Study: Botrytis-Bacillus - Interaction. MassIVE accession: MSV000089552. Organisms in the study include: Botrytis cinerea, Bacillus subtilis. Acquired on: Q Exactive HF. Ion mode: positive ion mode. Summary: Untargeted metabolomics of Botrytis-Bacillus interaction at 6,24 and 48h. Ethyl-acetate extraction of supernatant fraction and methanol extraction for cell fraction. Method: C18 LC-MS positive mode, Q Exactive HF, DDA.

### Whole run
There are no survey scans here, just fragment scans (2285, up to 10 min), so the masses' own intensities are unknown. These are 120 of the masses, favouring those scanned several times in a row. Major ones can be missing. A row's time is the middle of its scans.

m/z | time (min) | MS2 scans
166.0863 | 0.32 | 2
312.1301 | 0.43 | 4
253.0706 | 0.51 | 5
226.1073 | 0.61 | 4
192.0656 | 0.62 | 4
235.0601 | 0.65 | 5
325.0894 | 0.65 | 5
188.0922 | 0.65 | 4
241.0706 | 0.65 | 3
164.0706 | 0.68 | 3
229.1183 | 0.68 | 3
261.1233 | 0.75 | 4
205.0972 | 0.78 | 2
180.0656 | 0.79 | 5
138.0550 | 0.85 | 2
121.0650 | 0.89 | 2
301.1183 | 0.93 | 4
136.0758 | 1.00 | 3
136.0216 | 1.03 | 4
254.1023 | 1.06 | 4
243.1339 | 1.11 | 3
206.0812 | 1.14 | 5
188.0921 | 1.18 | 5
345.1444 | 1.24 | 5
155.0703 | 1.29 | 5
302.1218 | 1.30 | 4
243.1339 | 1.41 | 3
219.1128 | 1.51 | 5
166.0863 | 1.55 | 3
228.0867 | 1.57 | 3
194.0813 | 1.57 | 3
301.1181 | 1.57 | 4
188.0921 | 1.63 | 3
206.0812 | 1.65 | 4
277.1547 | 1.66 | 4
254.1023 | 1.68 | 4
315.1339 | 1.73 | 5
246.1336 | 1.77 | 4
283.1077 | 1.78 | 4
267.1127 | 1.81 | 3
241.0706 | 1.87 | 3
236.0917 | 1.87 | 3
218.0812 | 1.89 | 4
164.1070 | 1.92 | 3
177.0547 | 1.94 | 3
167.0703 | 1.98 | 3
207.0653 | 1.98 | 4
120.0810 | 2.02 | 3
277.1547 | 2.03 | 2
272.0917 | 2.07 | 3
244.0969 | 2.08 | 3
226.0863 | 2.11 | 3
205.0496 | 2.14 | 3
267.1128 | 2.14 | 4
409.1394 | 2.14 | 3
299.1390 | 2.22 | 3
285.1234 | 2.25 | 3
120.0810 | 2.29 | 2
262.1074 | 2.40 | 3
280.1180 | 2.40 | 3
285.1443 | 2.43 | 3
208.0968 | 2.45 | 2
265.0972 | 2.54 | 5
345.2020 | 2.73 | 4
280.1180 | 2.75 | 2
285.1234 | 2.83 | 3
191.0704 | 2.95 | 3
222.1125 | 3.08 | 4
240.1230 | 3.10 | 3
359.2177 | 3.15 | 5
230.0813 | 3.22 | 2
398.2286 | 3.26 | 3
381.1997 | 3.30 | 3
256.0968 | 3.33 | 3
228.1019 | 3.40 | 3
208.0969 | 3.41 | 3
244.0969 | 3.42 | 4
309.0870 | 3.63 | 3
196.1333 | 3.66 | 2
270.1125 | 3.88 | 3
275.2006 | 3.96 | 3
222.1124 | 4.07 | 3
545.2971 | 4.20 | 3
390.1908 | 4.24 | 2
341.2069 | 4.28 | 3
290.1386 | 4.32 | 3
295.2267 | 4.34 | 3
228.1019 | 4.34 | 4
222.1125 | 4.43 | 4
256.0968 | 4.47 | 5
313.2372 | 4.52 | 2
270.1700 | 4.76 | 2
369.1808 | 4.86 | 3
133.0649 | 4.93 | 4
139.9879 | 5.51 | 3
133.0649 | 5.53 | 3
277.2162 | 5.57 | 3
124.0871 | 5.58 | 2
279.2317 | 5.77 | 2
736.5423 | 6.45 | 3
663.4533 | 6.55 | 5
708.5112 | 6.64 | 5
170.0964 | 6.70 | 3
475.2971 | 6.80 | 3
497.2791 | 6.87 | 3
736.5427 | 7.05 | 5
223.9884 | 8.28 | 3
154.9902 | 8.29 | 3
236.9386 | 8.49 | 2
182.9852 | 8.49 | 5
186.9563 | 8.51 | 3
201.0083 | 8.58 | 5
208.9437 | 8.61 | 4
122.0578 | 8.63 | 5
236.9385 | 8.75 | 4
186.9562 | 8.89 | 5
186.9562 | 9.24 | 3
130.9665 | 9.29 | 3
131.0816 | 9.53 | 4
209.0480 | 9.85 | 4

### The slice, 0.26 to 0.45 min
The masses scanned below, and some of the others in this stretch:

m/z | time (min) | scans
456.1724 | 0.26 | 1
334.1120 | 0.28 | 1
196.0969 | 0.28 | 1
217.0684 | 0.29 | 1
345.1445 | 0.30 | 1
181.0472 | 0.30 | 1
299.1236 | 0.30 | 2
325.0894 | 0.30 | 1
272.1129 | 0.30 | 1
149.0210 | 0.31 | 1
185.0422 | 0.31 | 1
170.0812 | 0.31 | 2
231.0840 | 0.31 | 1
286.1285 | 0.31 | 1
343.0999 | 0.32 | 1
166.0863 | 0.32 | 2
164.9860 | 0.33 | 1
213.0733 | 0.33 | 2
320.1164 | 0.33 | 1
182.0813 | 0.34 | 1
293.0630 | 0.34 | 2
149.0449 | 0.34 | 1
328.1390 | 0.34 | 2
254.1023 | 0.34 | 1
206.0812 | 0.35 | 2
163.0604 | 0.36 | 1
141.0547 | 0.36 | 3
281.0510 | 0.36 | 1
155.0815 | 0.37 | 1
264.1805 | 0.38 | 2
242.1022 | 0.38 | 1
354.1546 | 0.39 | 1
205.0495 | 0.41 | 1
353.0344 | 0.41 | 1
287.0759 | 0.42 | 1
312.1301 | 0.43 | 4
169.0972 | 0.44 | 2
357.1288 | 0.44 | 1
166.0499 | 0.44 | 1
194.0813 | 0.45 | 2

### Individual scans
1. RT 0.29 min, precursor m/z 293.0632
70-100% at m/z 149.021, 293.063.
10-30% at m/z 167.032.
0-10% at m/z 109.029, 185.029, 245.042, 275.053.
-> C12H14NaO7+; most likely C12H14O7 as [M+Na]+. No structure assigned.
Chance of each structure for C12H14O7 [M+Na]+: OCc1ccc(C(O)OC(O)c2ccc(CO)o2)o1 (in silico), p=0.14 | OCc1ccc(C2OC3C4COC(O4)C(O)C3O2)o1, p=0.05 | not listed, p=0.81
Peak formulas, by exact mass: m/z 293.063 precursor | m/z 275.053 C12H12NaO6+ | m/z 245.042 C11H10NaO5+ | m/z 167.032 C6H8NaO4+ | m/z 149.021 C6H6NaO3+ | m/z 109.029 C6H5O2+

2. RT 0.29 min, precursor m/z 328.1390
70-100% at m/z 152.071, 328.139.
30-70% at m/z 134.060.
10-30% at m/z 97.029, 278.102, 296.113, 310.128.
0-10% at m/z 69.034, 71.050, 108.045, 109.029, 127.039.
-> The ion is C15H22NO7+.
Peak formulas, by exact mass: m/z 328.139 precursor | m/z 310.128 C15H20NO6+ | m/z 296.113 C14H18NO6+ | m/z 278.102 C14H16NO5+ | m/z 152.071 C8H10NO2+ | m/z 134.060 C8H8NO+ | m/z 127.039 C6H7O3+ | m/z 97.029 C5H5O2+ | m/z 71.050 C4H7O+ | m/z 69.034 C4H5O+

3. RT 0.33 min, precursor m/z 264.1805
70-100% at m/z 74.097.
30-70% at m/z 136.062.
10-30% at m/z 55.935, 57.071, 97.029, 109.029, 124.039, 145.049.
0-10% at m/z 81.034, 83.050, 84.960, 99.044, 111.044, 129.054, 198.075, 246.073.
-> Ion formula probably C12H26NO5+.
Peak formulas, by exact mass: m/z 145.049 C6H9O4+ | m/z 129.054 C6H9O3+ | m/z 124.039 C6H6NO2+ | m/z 111.044 C6H7O2+ | m/z 109.029 C6H5O2+ | m/z 99.044 C5H7O2+ | m/z 97.029 C5H5O2+ | m/z 83.050 C5H7O+ | m/z 81.034 C5H5O+ | m/z 74.097 C4H12N+ | m/z 57.071 C4H9+

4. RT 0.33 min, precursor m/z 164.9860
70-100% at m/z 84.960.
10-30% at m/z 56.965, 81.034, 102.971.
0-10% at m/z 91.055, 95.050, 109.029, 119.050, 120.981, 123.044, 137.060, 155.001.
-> Reads as calcium adduct ion (CaC6H5O3+).

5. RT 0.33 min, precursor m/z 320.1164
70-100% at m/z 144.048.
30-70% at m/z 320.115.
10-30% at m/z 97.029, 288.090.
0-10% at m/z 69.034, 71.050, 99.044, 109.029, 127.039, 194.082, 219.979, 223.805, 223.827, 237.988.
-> Neutral losses: CH4O to 288.090. Tentative formulas, best first: C13H22NO6S+, score 0.86. If C13H22NO6S+: fragment formulas: 288.090 C12H18NO5S+, 144.048 C6H10NOS+, 127.039 C6H7O3+, 109.029 C6H5O2+, 97.029 C5H5O2+, 69.034 C4H5O+.

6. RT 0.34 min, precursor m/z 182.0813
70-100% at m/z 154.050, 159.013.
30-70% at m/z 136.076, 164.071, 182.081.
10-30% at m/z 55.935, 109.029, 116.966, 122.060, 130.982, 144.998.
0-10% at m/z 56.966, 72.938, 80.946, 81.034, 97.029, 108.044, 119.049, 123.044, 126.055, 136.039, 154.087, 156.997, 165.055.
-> C9H12NO3+; most likely C9H11NO3 as [M+H]+. No structure assigned.
Peak formulas, by exact mass: m/z 182.081 precursor | m/z 165.055 C9H9O3+ | m/z 164.071 C9H10NO2+ | m/z 154.087 C8H12NO2+ | m/z 154.050 C7H8NO3+ | m/z 136.076 C8H10NO+ | m/z 136.039 C7H6NO2+ | m/z 123.044 C7H7O2+ | m/z 122.060 C7H8NO+ | m/z 119.049 C8H7O+ | m/z 109.029 C6H5O2+ | m/z 108.044 C6H6NO+ | m/z 97.029 C5H5O2+ | m/z 81.034 C5H5O+

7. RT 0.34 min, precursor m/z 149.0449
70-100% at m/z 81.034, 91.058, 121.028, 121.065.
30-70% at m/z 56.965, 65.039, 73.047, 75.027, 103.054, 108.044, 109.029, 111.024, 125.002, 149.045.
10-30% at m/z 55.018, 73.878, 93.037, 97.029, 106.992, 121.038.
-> Small ions: 97.029 C5H5O2+, 81.034 C5H5O+, 55.018 C3H3O+.

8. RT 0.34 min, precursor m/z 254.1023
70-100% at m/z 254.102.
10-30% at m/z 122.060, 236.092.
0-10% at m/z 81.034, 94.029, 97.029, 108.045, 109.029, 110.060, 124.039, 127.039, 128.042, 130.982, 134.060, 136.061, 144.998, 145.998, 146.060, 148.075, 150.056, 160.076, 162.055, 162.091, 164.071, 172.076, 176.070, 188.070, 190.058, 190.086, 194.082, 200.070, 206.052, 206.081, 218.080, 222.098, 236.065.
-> The ion is C12H16NO5+.
Peak formulas, by exact mass: m/z 254.102 precursor | m/z 236.092 C12H14NO4+ | m/z 206.081 C11H12NO3+ | m/z 194.082 C10H12NO3+ | m/z 190.086 C11H12NO2+ | m/z 188.070 C11H10NO2+ | m/z 176.070 C10H10NO2+ | m/z 172.076 C11H10NO+ | m/z 164.071 C9H10NO2+ | m/z 162.091 C10H12NO+ | m/z 162.055 C9H8NO2+ | m/z 160.076 C10H10NO+ | m/z 150.056 C8H8NO2+ | m/z 148.075 C9H10NO+ | m/z 146.060 C9H8NO+ | m/z 136.061 C4H10NO4+ | m/z 134.060 C8H8NO+ | m/z 127.039 C6H7O3+ | m/z 124.039 C6H6NO2+ | m/z 122.060 C7H8NO+ | m/z 110.060 C6H8NO+ | m/z 109.029 C6H5O2+ | m/z 108.045 C6H6NO+ | m/z 97.029 C5H5O2+ | m/z 94.029 C5H4NO+ | m/z 81.034 C5H5O+

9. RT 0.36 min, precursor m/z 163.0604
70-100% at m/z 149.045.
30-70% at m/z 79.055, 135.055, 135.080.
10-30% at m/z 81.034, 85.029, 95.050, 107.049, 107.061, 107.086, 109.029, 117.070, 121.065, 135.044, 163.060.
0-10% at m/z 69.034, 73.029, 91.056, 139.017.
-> Likely siloxane background ion.

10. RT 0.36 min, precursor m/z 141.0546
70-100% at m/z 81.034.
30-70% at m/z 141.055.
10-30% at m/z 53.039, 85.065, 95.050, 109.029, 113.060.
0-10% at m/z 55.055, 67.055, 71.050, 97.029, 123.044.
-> C7H9O3+; most likely C7H8O3 as [M+H]+. No structure assigned.
Chance of each structure for C7H8O3 [M+H]+: COCc1ccc(C=O)o1, p=0.10 | 4-methoxycyclohex-4-ene-1,2-dione, COC1=CCC(=O)C(=O)C1, p=0.04 | 4-methoxycyclohex-4-ene-1,3-dione, COC1=CCC(=O)CC1=O, p=0.03 | not listed, p=0.83
Peak formulas, by exact mass: m/z 141.055 precursor | m/z 123.044 C7H7O2+ | m/z 113.060 C6H9O2+ | m/z 109.029 C6H5O2+ | m/z 95.050 C6H7O+ | m/z 85.065 C5H9O+ | m/z 81.034 C5H5O+ | m/z 67.055 C5H7+ | m/z 55.055 C4H7+ | m/z 53.039 C4H5+

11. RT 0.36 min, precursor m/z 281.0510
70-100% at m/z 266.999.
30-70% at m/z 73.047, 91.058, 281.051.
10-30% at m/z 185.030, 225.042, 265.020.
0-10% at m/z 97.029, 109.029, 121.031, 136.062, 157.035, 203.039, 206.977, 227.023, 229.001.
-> Likely siloxane background ion.

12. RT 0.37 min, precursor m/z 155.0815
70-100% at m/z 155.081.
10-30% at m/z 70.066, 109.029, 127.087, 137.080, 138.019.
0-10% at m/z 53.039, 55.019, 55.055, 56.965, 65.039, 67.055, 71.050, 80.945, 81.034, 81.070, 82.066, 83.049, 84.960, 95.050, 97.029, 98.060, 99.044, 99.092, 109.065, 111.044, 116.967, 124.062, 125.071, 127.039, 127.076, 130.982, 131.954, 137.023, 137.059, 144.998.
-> [M+H]+ of C7H10N2O2; a weak lead is Cyclo-prolylglycine, O=C1NCC(=O)N2CCCC12 or something close to it.
Peak formulas, by exact mass: m/z 155.081 precursor | m/z 127.087 C6H11N2O+ | m/z 125.071 C6H9N2O+ | m/z 111.044 C6H7O2+ | m/z 109.029 C6H5O2+ | m/z 99.092 C5H11N2+ | m/z 99.044 C5H7O2+ | m/z 98.060 C5H8NO+ | m/z 97.029 C5H5O2+ | m/z 95.050 C6H7O+ | m/z 83.049 C5H7O+ | m/z 82.066 C5H8N+ | m/z 81.070 C6H9+ | m/z 81.034 C5H5O+ | m/z 70.066 C4H8N+ | m/z 67.055 C5H7+ | m/z 55.055 C4H7+ | m/z 55.019 C3H3O+ | m/z 53.039 C4H5+

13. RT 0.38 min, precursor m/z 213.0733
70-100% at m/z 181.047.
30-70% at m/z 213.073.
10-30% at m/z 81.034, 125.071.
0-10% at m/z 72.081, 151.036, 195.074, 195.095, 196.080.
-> C8H14NaO5+; most likely C8H14O5 as [M+Na]+. No structure assigned.
Peak formulas, by exact mass: m/z 213.073 precursor | m/z 181.047 C7H10NaO4+ | m/z 151.036 C6H8NaO3+ | m/z 81.034 C5H5O+

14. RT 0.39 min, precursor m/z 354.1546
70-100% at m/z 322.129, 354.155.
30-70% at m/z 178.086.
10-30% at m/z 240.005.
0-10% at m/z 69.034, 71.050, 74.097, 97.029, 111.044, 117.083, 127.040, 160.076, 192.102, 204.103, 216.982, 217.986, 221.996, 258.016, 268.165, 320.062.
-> The ion is C17H24NO7+.
Peak formulas, by exact mass: m/z 354.155 precursor | m/z 322.129 C16H20NO6+ | m/z 204.103 C12H14NO2+ | m/z 192.102 C11H14NO2+ | m/z 178.086 C10H12NO2+ | m/z 160.076 C10H10NO+ | m/z 127.040 C6H7O3+ | m/z 111.044 C6H7O2+ | m/z 97.029 C5H5O2+ | m/z 74.097 C4H12N+ | m/z 71.050 C4H7O+ | m/z 69.034 C4H5O+

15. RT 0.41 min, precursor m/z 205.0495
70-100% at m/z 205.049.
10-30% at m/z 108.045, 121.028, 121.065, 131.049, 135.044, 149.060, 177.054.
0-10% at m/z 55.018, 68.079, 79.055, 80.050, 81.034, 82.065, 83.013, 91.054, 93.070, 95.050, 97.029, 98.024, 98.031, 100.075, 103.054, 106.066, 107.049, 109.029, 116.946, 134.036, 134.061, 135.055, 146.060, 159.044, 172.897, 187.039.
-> The ion is C11H9O4+.
Peak formulas, by exact mass: m/z 205.049 precursor | m/z 187.039 C11H7O3+ | m/z 177.054 C10H9O3+ | m/z 159.044 C10H7O2+ | m/z 149.060 C9H9O2+ | m/z 135.044 C8H7O2+ | m/z 134.036 C8H6O2+• | m/z 131.049 C9H7O+ | m/z 121.065 C8H9O+ | m/z 121.028 C7H5O2+ | m/z 109.029 C6H5O2+ | m/z 107.049 C7H7O+ | m/z 103.054 C8H7+ | m/z 97.029 C5H5O2+ | m/z 91.054 C7H7+ | m/z 83.013 C4H3O2+ | m/z 81.034 C5H5O+ | m/z 55.018 C3H3O+

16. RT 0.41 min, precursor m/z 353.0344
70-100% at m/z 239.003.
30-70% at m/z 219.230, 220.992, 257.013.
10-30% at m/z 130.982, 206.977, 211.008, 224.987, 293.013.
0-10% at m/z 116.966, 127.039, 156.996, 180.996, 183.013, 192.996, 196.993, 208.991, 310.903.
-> Neutral losses: C2H4O2 to 293.013, C5H8O4 to 220.992, C6H10O4 to 206.977. Small ions: 127.039 C6H7O3+.

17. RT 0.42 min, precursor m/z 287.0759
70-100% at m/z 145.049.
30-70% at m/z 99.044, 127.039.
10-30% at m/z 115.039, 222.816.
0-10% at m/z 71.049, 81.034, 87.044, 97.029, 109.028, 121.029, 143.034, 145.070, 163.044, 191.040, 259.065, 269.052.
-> Ion formula probably C12H15O8+.
Peak formulas, by exact mass: m/z 145.049 C6H9O4+ | m/z 143.034 C6H7O4+ | m/z 127.039 C6H7O3+ | m/z 121.029 C7H5O2+ | m/z 115.039 C5H7O3+ | m/z 99.044 C5H7O2+ | m/z 97.029 C5H5O2+ | m/z 87.044 C4H7O2+ | m/z 81.034 C5H5O+ | m/z 71.049 C4H7O+

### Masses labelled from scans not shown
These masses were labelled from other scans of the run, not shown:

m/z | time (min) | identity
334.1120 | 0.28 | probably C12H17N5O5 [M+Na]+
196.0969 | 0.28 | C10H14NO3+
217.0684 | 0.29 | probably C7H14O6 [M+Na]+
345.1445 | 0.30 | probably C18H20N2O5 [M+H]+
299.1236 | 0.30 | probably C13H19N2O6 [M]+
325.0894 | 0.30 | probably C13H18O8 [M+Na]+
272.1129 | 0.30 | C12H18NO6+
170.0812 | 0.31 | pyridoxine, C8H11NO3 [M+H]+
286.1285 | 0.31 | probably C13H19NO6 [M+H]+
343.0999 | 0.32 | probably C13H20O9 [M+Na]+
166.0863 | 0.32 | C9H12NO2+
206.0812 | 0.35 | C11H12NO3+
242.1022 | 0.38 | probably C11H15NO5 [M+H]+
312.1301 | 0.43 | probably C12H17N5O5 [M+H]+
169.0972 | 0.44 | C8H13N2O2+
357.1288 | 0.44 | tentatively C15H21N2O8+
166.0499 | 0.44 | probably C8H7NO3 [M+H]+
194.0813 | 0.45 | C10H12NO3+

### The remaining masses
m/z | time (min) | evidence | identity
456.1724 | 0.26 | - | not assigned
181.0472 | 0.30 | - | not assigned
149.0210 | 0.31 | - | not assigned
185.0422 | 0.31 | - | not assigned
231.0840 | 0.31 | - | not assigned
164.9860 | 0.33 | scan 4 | probably a calcium adduct ion
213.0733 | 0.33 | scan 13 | probably C8H14O5 [M+Na]+
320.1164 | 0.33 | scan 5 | not assigned
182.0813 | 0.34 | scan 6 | probably C9H11NO3 [M+H]+
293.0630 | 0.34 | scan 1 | probably C12H14O7 [M+Na]+
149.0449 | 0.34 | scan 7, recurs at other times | not assigned (perhaps background, or a peak's tail)
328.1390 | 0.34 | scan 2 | C15H22NO7+
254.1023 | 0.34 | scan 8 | C12H16NO5+
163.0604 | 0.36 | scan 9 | probably a siloxane background ion
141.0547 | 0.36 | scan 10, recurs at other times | probably C7H8O3 [M+H]+ (perhaps background, or a peak's tail)
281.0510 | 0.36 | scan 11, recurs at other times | probably a siloxane background ion (perhaps background, or a peak's tail)
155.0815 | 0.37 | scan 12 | tentatively Cyclo-prolylglycine or an isomer, C7H10N2O2 [M+H]+
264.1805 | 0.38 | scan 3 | tentatively C12H26NO5+
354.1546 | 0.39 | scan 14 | C17H24NO7+
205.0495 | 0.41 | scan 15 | C11H9O4+
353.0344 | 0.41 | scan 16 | not assigned
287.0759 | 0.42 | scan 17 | tentatively C12H15O8+